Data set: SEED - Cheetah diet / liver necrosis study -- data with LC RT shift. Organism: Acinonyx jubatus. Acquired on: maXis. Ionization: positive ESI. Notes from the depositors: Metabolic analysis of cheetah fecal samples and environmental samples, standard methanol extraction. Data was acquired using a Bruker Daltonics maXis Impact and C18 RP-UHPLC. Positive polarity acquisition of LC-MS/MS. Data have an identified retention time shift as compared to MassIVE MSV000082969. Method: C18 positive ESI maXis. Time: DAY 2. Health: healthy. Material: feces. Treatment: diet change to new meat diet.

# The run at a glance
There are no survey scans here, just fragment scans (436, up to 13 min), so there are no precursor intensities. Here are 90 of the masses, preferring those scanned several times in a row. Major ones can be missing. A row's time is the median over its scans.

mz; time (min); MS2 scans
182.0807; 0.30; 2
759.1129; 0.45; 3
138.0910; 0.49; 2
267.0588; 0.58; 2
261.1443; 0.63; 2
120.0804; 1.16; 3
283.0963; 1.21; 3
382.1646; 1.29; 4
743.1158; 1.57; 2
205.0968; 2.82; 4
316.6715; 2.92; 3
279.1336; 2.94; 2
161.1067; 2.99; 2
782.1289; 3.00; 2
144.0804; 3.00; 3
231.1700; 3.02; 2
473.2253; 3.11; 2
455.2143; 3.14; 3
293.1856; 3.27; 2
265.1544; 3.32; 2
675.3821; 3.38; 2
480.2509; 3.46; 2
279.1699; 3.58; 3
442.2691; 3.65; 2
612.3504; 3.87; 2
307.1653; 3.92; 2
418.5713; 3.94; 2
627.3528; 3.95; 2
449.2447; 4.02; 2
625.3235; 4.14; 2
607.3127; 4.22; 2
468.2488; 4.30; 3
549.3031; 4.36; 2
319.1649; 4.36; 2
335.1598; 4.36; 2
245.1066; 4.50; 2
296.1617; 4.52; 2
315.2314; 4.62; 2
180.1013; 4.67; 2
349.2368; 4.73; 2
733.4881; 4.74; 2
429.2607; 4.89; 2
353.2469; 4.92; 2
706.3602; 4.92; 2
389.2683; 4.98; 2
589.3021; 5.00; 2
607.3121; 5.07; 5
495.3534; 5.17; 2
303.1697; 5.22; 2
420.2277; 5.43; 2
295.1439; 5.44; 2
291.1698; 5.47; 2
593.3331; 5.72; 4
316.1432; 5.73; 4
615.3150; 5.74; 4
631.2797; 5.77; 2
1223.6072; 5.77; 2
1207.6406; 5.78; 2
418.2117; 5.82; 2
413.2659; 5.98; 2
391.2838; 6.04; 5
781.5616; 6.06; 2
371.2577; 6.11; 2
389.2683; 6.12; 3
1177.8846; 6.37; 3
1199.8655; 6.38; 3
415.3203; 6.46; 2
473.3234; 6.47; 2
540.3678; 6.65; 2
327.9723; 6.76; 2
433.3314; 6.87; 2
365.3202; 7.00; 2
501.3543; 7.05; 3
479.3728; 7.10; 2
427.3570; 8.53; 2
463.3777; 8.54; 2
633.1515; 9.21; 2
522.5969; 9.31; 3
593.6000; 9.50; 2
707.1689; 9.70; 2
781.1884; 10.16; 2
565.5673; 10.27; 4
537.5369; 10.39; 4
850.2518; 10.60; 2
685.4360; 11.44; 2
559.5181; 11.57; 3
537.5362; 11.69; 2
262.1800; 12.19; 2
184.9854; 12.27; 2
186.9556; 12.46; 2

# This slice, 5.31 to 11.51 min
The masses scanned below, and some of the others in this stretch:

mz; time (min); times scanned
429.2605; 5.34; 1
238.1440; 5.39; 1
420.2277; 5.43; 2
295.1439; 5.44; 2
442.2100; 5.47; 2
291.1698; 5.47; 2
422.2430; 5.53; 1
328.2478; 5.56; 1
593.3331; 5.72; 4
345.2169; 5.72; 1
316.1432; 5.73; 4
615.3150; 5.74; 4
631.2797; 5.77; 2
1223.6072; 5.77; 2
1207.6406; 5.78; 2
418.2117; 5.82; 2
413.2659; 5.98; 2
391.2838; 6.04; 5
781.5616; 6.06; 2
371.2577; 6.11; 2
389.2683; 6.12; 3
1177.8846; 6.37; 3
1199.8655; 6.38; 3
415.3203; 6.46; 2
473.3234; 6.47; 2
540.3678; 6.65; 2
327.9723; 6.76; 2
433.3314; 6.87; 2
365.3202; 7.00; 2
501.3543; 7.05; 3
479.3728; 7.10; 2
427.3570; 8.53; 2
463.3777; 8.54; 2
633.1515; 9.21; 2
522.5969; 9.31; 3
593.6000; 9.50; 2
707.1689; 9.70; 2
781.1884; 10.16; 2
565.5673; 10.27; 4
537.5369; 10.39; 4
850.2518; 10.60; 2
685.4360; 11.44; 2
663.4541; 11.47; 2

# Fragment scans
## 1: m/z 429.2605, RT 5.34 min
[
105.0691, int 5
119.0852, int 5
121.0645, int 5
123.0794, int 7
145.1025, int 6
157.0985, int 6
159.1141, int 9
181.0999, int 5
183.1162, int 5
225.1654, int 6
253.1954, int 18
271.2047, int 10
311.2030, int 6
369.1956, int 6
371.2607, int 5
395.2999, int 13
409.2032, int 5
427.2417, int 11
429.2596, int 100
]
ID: Tentative composition C24H38NaO5+.

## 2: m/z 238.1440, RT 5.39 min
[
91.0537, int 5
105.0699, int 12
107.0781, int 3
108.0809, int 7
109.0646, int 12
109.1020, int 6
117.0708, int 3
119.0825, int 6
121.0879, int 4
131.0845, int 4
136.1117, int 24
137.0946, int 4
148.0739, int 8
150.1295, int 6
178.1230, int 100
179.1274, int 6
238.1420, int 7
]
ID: Ion C13H20NO3+, likely [M+H]+ of C13H19NO3; structure open. This scan alone may not settle the call.
Annotated peaks: m/z 91.0537 C7H7+; m/z 105.0699 C8H9+; m/z 108.0809 C7H10N+; m/z 109.0646 C7H9O+; m/z 136.1117 C9H14N+; m/z 178.1230 C11H16NO+ (loss of C2H4O2); m/z 238.1420 C13H20NO3+ (precursor)

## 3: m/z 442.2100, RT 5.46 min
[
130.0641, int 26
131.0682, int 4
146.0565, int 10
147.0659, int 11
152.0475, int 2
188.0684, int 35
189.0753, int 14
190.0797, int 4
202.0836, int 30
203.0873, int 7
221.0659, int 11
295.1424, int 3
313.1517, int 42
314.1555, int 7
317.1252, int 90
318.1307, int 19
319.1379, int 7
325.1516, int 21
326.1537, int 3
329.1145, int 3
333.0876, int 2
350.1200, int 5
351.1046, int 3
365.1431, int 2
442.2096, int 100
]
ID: Ion C25H29N3NaO3+, likely [M+Na]+ of C25H29N3O3; structure open.
Annotated peaks: m/z 130.0641 C9H8N+; m/z 188.0684 C9H11NNaO2+; m/z 189.0753 C9H12NNaO2+•; m/z 202.0836 C10H13NNaO2+; m/z 313.1517 C16H22N2NaO3+; m/z 317.1252 C18H18N2NaO2+; m/z 325.1516 C17H22N2NaO3+; m/z 442.2096 C25H29N3NaO3+ (precursor)

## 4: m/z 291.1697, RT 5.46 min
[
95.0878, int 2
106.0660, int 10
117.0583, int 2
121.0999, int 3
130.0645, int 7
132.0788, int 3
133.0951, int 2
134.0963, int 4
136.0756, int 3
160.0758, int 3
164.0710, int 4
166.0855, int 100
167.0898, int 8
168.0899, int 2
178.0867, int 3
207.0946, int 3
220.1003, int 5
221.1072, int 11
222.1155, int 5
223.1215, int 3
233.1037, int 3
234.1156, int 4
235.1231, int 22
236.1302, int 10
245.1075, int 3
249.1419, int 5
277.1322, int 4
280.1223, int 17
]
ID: Tentative composition C16H23N2O3+.
Annotated peaks: m/z 130.0645 C9H8N+; m/z 164.0710 C9H10NO2+; m/z 166.0855 C9H12NO2+; m/z 221.1072 C15H13N2+

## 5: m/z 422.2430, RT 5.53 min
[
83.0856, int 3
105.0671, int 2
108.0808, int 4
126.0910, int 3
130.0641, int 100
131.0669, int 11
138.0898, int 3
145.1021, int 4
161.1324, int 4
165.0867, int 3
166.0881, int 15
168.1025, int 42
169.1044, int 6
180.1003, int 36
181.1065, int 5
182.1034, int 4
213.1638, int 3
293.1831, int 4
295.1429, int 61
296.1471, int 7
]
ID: Ion C25H32N3O3+, likely [M+H]+ of C25H31N3O3; structure open. This scan alone may not settle the call.
Annotated peaks: m/z 130.0641 C9H8N+; m/z 161.1324 C12H17+; m/z 295.1429 C18H19N2O2+

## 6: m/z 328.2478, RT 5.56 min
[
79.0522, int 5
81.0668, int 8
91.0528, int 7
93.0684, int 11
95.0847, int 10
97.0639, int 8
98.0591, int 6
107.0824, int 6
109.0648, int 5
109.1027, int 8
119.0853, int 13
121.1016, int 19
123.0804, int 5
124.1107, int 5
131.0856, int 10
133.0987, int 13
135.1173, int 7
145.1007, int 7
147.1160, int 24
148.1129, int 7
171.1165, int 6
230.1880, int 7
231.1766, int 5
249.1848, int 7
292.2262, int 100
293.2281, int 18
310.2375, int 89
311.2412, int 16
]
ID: A weak lead: NAE 16:2;O2, C18H33NO4, [M+H]+.
Annotated peaks: m/z 95.0847 C7H11+; m/z 97.0639 C6H9O+; m/z 98.0591 C5H8NO+; m/z 109.0648 C7H9O+; m/z 119.0853 C9H11+; m/z 121.1016 C9H13+; m/z 123.0804 C8H11O+; m/z 124.1107 C8H14N+; m/z 131.0856 C10H11+; m/z 135.1173 C10H15+; m/z 145.1007 C11H13+; m/z 147.1160 C11H15+; m/z 171.1165 C13H15+; m/z 249.1848 C16H25O2+; m/z 292.2262 C18H30NO2+ (loss of 2 H2O); m/z 310.2375 C18H32NO3+ (loss of H2O)

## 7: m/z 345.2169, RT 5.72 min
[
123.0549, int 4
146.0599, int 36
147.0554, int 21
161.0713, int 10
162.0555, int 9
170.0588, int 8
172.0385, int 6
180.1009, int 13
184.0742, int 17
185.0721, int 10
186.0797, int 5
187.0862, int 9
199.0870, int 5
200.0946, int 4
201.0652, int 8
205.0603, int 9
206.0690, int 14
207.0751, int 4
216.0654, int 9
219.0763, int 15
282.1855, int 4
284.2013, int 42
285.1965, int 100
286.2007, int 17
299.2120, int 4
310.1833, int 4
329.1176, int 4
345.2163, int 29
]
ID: Ion C20H29N2O3+, likely [M+H]+ of C20H28N2O3; structure open.

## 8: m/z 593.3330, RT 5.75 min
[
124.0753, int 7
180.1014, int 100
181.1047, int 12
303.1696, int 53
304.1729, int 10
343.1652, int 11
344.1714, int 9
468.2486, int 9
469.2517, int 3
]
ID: [M+H]+ of C33H44N4O6; best candidate, uncertain: Urobilinogen, CCC1=C(C)C(Cc2[nH]c(Cc3[nH]c(CC4NC(=O)C(C)=C4CC)c(C)c3CCC(=O)O)c(CCC(=O)O)c2C)NC1=O. Class: Tetrapyrroles and derivatives.
Annotated peaks: m/z 124.0753 C7H10NO+; m/z 180.1014 C10H14NO2+; m/z 303.1696 C17H23N2O3+; m/z 343.1652 C19H23N2O4+; m/z 468.2486 C26H34N3O5+
Possible structures for C33H44N4O6 [M+H]+ (probability): 65% Urobilinogen, CCC1=C(C)C(Cc2[nH]c(Cc3[nH]c(CC4NC(=O)C(C)=C4CC)c(C)c3CCC(=O)O)c(CCC(=O)O)c2C)NC1=O; 6% CCC1=C(C)C(Cc2[nH]c(Cc3[nH]c(CC4NC(=O)C(CC)=C4C)c(C)c3CCC(=O)O)c(CCC(=O)O)c2C)NC1=O; 29% something else

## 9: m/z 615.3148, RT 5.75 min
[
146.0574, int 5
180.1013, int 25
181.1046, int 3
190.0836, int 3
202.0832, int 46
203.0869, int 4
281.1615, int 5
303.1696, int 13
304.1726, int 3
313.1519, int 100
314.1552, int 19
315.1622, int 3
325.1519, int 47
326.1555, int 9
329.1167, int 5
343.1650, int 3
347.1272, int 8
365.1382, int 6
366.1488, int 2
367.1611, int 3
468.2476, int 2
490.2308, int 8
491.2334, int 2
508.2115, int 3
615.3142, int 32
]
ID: Comes out with scan 8, and the two masses fit one molecule, C33H44N4O6, as [M+H]+ there and [M+Na]+ here. [M+Na]+ of C33H44N4O6; best candidate, uncertain: Urobilinogen, CCC1=C(C)C(Cc2[nH]c(Cc3[nH]c(CC4NC(=O)C(C)=C4CC)c(C)c3CCC(=O)O)c(CCC(=O)O)c2C)NC1=O. Class: Tetrapyrroles and derivatives.
Annotated peaks: m/z 146.0574 C7H9NNaO+; m/z 180.1013 C10H14NO2+; m/z 202.0832 C10H13NNaO2+; m/z 281.1615 C16H22N2NaO+; m/z 303.1696 C17H23N2O3+; m/z 313.1519 C16H22N2NaO3+; m/z 325.1519 C17H22N2NaO3+; m/z 329.1167 C22H17O3+; m/z 347.1272 C22H19O4+; m/z 365.1382 C22H21O5+; m/z 615.3142 C33H44N4NaO6+ (precursor)
Possible structures for C33H44N4O6 [M+Na]+ (probability): 55% Urobilinogen, CCC1=C(C)C(Cc2[nH]c(Cc3[nH]c(CC4NC(=O)C(C)=C4CC)c(C)c3CCC(=O)O)c(CCC(=O)O)c2C)NC1=O; 16% CCC1=C(C)C(Cc2[nH]c(Cc3[nH]c(CC4NC(=O)C(CC)=C4C)c(C)c3CCC(=O)O)c(CCC(=O)O)c2C)NC1=O; 29% something else

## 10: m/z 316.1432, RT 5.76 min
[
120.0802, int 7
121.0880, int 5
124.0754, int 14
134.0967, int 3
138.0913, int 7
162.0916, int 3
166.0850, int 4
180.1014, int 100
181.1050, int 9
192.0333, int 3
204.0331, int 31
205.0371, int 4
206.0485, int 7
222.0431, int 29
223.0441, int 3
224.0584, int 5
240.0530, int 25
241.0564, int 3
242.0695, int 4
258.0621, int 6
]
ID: Reads as calcium adduct ion (CaC13H26NO5+).

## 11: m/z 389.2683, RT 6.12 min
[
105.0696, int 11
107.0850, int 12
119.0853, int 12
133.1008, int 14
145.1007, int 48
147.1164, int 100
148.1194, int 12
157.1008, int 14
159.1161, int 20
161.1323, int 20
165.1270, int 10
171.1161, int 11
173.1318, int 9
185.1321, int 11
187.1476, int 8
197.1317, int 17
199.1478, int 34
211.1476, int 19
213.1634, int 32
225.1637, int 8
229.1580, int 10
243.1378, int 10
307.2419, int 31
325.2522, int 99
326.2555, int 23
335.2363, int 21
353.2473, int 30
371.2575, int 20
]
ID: Ion formula C24H37O4+; adduct and structure open. Class: Steroids and steroid derivatives.
Annotated peaks: m/z 105.0696 C8H9+; m/z 107.0850 C8H11+; m/z 119.0853 C9H11+; m/z 133.1008 C10H13+; m/z 145.1007 C11H13+; m/z 147.1164 C11H15+; m/z 157.1008 C12H13+; m/z 159.1161 C12H15+; m/z 161.1323 C12H17+; m/z 165.1270 C11H17O+; m/z 171.1161 C13H15+; m/z 173.1318 C13H17+; m/z 185.1321 C14H17+; m/z 187.1476 C14H19+; m/z 197.1317 C15H17+; m/z 199.1478 C15H19+; m/z 211.1476 C16H19+; m/z 213.1634 C16H21+; m/z 225.1637 C17H21+; m/z 229.1580 C16H21O+; m/z 243.1378 C16H19O2+; m/z 307.2419 C23H31+; m/z 325.2522 C23H33O+ (loss of CH2O2 + H2O); m/z 335.2363 C24H31O+ (loss of 3 H2O); m/z 353.2473 C24H33O2+ (loss of 2 H2O); m/z 371.2575 C24H35O3+ (loss of H2O)

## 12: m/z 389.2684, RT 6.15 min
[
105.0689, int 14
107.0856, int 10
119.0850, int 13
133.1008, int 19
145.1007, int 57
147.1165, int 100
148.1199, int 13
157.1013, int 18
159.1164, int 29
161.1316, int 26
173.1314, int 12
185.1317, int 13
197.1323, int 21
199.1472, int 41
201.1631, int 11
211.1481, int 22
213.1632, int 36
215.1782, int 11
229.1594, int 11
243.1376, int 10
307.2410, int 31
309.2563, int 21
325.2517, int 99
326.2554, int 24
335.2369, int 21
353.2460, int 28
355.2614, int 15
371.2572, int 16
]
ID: Ion formula C24H37O4+; adduct and structure open. Class: Steroids and steroid derivatives.
Annotated peaks: m/z 105.0689 C8H9+; m/z 107.0856 C8H11+; m/z 119.0850 C9H11+; m/z 133.1008 C10H13+; m/z 145.1007 C11H13+; m/z 147.1165 C11H15+; m/z 157.1013 C12H13+; m/z 159.1164 C12H15+; m/z 161.1316 C12H17+; m/z 173.1314 C13H17+; m/z 185.1317 C14H17+; m/z 197.1323 C15H17+; m/z 199.1472 C15H19+; m/z 201.1631 C15H21+; m/z 211.1481 C16H19+; m/z 213.1632 C16H21+; m/z 215.1782 C16H23+; m/z 243.1376 C16H19O2+; m/z 307.2410 C23H31+; m/z 309.2563 C23H33+ (loss of CH4O4); m/z 325.2517 C23H33O+ (loss of CH2O2 + H2O); m/z 335.2369 C24H31O+ (loss of 3 H2O); m/z 353.2460 C24H33O2+ (loss of 2 H2O); m/z 371.2572 C24H35O3+ (loss of H2O)

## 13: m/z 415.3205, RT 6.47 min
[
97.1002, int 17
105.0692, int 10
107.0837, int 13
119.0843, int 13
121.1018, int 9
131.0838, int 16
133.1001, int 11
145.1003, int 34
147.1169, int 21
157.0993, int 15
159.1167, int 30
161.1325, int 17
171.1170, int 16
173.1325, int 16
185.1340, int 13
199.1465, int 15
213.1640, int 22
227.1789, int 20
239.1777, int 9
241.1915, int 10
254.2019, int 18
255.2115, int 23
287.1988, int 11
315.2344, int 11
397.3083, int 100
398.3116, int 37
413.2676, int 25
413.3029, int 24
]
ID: Neutral formula C27H46O5 ([M+H-2H2O]+); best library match trihydroxycholestanoic acid, SMILES CC(CCCC(C)C1CCC2C3C(O)CC4CC(O)CCC4(C)C3CC(O)C12C)C(=O)O. Belongs to Steroids and steroid derivatives.
Annotated peaks: m/z 105.0692 C8H9+; m/z 119.0843 C9H11+; m/z 121.1018 C9H13+; m/z 133.1001 C10H13+; m/z 145.1003 C11H13+; m/z 147.1169 C11H15+; m/z 159.1167 C12H15+; m/z 161.1325 C12H17+; m/z 171.1170 C13H15+; m/z 173.1325 C13H17+; m/z 213.1640 C16H21+; m/z 227.1789 C17H23+; m/z 239.1777 C18H23+; m/z 254.2019 C19H26+•; m/z 287.1988 C19H27O2+; m/z 397.3083 C27H41O2+ (loss of H2O)

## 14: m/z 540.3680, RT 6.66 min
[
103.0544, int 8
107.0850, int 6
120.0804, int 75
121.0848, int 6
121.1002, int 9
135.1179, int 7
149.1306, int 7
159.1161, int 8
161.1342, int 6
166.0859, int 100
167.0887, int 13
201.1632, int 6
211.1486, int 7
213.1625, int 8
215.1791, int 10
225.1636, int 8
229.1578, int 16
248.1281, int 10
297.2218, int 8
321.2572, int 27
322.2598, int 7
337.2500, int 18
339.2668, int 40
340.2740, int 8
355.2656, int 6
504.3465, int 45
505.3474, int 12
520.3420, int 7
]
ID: Phe-DCA, C33H49NO5, [M+H]+, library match (level 2). SMILES c1ccccc1CC(NC(=O)CCC(C)C1CCC2C3CCC4CC(O)CCC4(C)C3CC(O)C12C)C(=O)O The isomer Phenylalanine conjugated chenodeoxycholic acid (CC(CCC(=O)NC(Cc1ccccc1)C(=O)O)C1CCC2C3C(O)CC4CC(O)CCC4(C)C3CCC12C) fits about as well.
Annotated peaks: m/z 107.0850 C8H11+; m/z 120.0804 C8H10N+; m/z 121.1002 C9H13+; m/z 159.1161 C12H15+; m/z 166.0859 C9H12NO2+; m/z 201.1632 C15H21+; m/z 213.1625 C16H21+; m/z 215.1791 C16H23+; m/z 225.1636 C17H21+; m/z 229.1578 C16H21O+; m/z 248.1281 C14H18NO3+; m/z 321.2572 C24H33+; m/z 339.2668 C24H35O+; m/z 504.3465 C33H46NO3+ (loss of 2 H2O)

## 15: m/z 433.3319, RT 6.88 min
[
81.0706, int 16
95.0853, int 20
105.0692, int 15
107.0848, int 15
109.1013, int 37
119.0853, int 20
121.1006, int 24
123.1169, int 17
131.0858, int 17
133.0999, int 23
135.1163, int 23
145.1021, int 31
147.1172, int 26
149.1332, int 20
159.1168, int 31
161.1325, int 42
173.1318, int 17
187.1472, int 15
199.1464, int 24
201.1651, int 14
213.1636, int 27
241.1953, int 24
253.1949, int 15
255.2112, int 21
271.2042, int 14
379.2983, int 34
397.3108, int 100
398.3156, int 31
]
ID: Level 2: trihydroxycholestanoic acid | C27H46O5 | [M+H-H2O]+ | CC(CCCC(C)C1CCC2C3C(O)CC4CC(O)CCC4(C)C3CC(O)C12C)C(=O)O No standard was run, so an isomer is possible. Belongs to Steroids and steroid derivatives.
Annotated peaks: m/z 95.0853 C7H11+; m/z 105.0692 C8H9+; m/z 107.0848 C8H11+; m/z 109.1013 C8H13+; m/z 119.0853 C9H11+; m/z 121.1006 C9H13+; m/z 123.1169 C9H15+; m/z 131.0858 C10H11+; m/z 133.0999 C10H13+; m/z 135.1163 C10H15+; m/z 147.1172 C11H15+; m/z 159.1168 C12H15+; m/z 161.1325 C12H17+; m/z 173.1318 C13H17+; m/z 187.1472 C14H19+; m/z 213.1636 C16H21+; m/z 241.1953 C18H25+; m/z 379.2983 C27H39O+ (loss of 3 H2O)

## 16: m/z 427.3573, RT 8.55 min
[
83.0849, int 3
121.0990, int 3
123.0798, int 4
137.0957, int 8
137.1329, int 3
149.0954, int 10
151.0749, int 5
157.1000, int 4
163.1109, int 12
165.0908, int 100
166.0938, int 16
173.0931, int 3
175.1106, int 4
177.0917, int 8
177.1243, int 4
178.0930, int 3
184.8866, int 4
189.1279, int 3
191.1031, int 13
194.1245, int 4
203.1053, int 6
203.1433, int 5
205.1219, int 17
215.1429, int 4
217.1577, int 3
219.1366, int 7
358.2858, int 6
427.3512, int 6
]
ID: Ion formula C29H47O2+; adduct and structure open. Class: Prenol lipids.
Annotated peaks: m/z 137.0957 C9H13O+; m/z 149.0954 C10H13O+; m/z 151.0749 C9H11O2+; m/z 163.1109 C11H15O+; m/z 165.0908 C10H13O2+; m/z 175.1106 C12H15O+; m/z 203.1053 C13H15O2+; m/z 203.1433 C14H19O+; m/z 205.1219 C13H17O2+; m/z 215.1429 C15H19O+; m/z 219.1366 C14H19O2+; m/z 427.3512 C29H47O2+ (precursor)
Possible structures for C29H46O2 [M+H]+ (probability): 48% CC(C)=CCCC(C)=CCCC(C)CCCC1(C)CCc2c(C)c(O)c(C)c(C)c2O1; 52% something else

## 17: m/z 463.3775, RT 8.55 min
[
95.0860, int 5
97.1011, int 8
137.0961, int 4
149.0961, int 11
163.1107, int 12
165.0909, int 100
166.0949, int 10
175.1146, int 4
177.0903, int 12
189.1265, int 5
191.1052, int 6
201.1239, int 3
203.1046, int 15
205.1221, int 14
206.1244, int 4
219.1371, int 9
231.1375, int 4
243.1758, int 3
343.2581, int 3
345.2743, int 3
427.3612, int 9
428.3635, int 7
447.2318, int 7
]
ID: Ion C29H51O4+, likely [M+H]+ of C29H50O4; structure open. Class: Prenol lipids.
Annotated peaks: m/z 95.0860 C7H11+; m/z 97.1011 C7H13+; m/z 149.0961 C10H13O+; m/z 163.1107 C11H15O+; m/z 165.0909 C10H13O2+; m/z 177.0903 C11H13O2+; m/z 189.1265 C13H17O+; m/z 191.1052 C12H15O2+; m/z 205.1221 C13H17O2+; m/z 219.1371 C14H19O2+
Possible structures for C29H50O4 [M+H]+ (probability): 22% Cc1c(C)c2c(c(C)c1O)CCC(C)(CCCC(C)CCCC(C)(O)CCCC(C)(C)O)O2; 5% Cc1c(C)c2c(c(C)c1O)CCC(C)(CCCC(C)CC(O)CC(C)CCCC(C)(C)O)O2; 4% CC1=C(C)C(=O)C(CCC(C)(O)CCCC(C)CCCC(C)CCCC(C)CO)=C(C)C1=O; 69% something else

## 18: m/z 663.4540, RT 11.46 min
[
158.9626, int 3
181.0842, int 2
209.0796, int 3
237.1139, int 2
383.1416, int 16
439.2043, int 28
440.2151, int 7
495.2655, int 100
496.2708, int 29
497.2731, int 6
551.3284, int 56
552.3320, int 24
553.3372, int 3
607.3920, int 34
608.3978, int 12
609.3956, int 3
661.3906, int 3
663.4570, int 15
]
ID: Neutral formula C42H63O4P ([M+H]+); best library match Tris(2,4-di-tert-butylphenyl)phosphate, SMILES CC(C)(C)c1ccc(OP(=O)(Oc2ccc(C(C)(C)C)cc2C(C)(C)C)Oc2ccc(C(C)(C)C)cc2C(C)(C)C)c(C(C)(C)C)c1. Isomers are not excluded. Class: Organic phosphoric acids and derivatives.
Annotated peaks: m/z 495.2655 C30H40O4P+; m/z 551.3284 C34H48O4P+; m/z 663.4570 C42H64O4P+ (precursor)

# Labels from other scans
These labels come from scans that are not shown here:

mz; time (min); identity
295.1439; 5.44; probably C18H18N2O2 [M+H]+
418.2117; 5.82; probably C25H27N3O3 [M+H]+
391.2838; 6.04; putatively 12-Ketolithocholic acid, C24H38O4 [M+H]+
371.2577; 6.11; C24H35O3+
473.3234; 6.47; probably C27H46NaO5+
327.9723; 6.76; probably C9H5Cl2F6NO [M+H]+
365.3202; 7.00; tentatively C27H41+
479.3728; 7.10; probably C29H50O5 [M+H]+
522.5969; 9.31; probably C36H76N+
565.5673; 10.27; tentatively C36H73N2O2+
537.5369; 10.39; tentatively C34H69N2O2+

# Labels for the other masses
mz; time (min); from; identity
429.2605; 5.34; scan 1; tentatively C24H38NaO5+
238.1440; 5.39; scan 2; probably C13H19NO3 [M+H]+
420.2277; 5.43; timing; probably [M+H]+ of the molecule that gives 442.2100 (C25H29N3O3)
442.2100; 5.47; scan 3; probably C25H29N3O3 [M+Na]+
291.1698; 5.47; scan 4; tentatively C16H23N2O3+
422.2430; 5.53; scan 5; probably C25H31N3O3 [M+H]+
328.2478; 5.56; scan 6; tentatively NAE 16:2;O2, C18H33NO4 [M+H]+
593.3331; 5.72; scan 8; tentatively Urobilinogen, C33H44N4O6 [M+H]+
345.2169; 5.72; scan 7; probably C20H28N2O3 [M+H]+
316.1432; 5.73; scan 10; probably a calcium adduct ion
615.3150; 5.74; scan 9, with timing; probably [M+Na]+ of the molecule that gives 593.3331 (tentatively Urobilinogen)
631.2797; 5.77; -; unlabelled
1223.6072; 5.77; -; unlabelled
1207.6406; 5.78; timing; probably [2M+Na]+ of the molecule that gives 593.3331 (tentatively Urobilinogen)
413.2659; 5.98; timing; probably [M+Na]+ of the molecule that gives 391.2838 (putatively 12-Ketolithocholic acid)
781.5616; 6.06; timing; probably [2M+H]+ of the molecule that gives 391.2838 (putatively 12-Ketolithocholic acid)
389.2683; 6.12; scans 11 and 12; C24H37O4+
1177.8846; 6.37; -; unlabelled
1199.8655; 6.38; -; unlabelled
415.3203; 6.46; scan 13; putatively trihydroxycholestanoic acid, C27H46O5 [M+H-2H2O]+
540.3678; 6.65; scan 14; putatively Phe-DCA or an isomer, C33H49NO5 [M+H]+
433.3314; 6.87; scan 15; putatively trihydroxycholestanoic acid, C27H46O5 [M+H-H2O]+
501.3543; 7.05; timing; probably [M+Na]+ of the molecule that gives 479.3728 (C29H50O5)
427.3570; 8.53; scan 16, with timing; probably [M+H-2H2O]+ of the molecule that gives 463.3777 (C29H50O4)
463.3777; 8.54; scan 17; probably C29H50O4 [M+H]+
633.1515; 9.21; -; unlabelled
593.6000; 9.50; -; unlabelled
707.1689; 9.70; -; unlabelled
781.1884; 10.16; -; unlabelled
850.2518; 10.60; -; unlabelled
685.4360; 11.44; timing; probably [M+Na]+ of the molecule that gives 663.4541 (putatively Tris(2,4-di-tert-butylphenyl)phosphate), usually a lab contaminant
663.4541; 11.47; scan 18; putatively Tris(2,4-di-tert-butylphenyl)phosphate, C42H63O4P [M+H]+, usually a lab contaminant

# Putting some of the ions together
- At 5.47 min, 2 masses probably come from one molecule, C25H29N3O3: 442.2100 [M+Na]+ and 420.2277 [M+H]+.
- At 5.72 min, 3 masses probably come from one molecule, tentatively Urobilinogen (C33H44N4O6): 593.3331 [M+H]+, 615.3150 [M+Na]+ and 1207.6406 [2M+Na]+.
- At 6.04 min, 3 masses probably come from one molecule, putatively 12-Ketolithocholic acid (C24H38O4): 391.2838 [M+H]+, 413.2659 [M+Na]+ and 781.5616 [2M+H]+.
- At 7.10 min, 2 masses probably come from one molecule, C29H50O5: 479.3728 [M+H]+ and 501.3543 [M+Na]+.
- At 8.54 min, 2 masses probably come from one molecule, C29H50O4: 463.3777 [M+H]+ and 427.3570 [M+H-2H2O]+.
- At 11.47 min, 2 masses probably come from one molecule, putatively Tris(2,4-di-tert-butylphenyl)phosphate (C42H63O4P), usually a lab contaminant: 663.4541 [M+H]+ and 685.4360 [M+Na]+.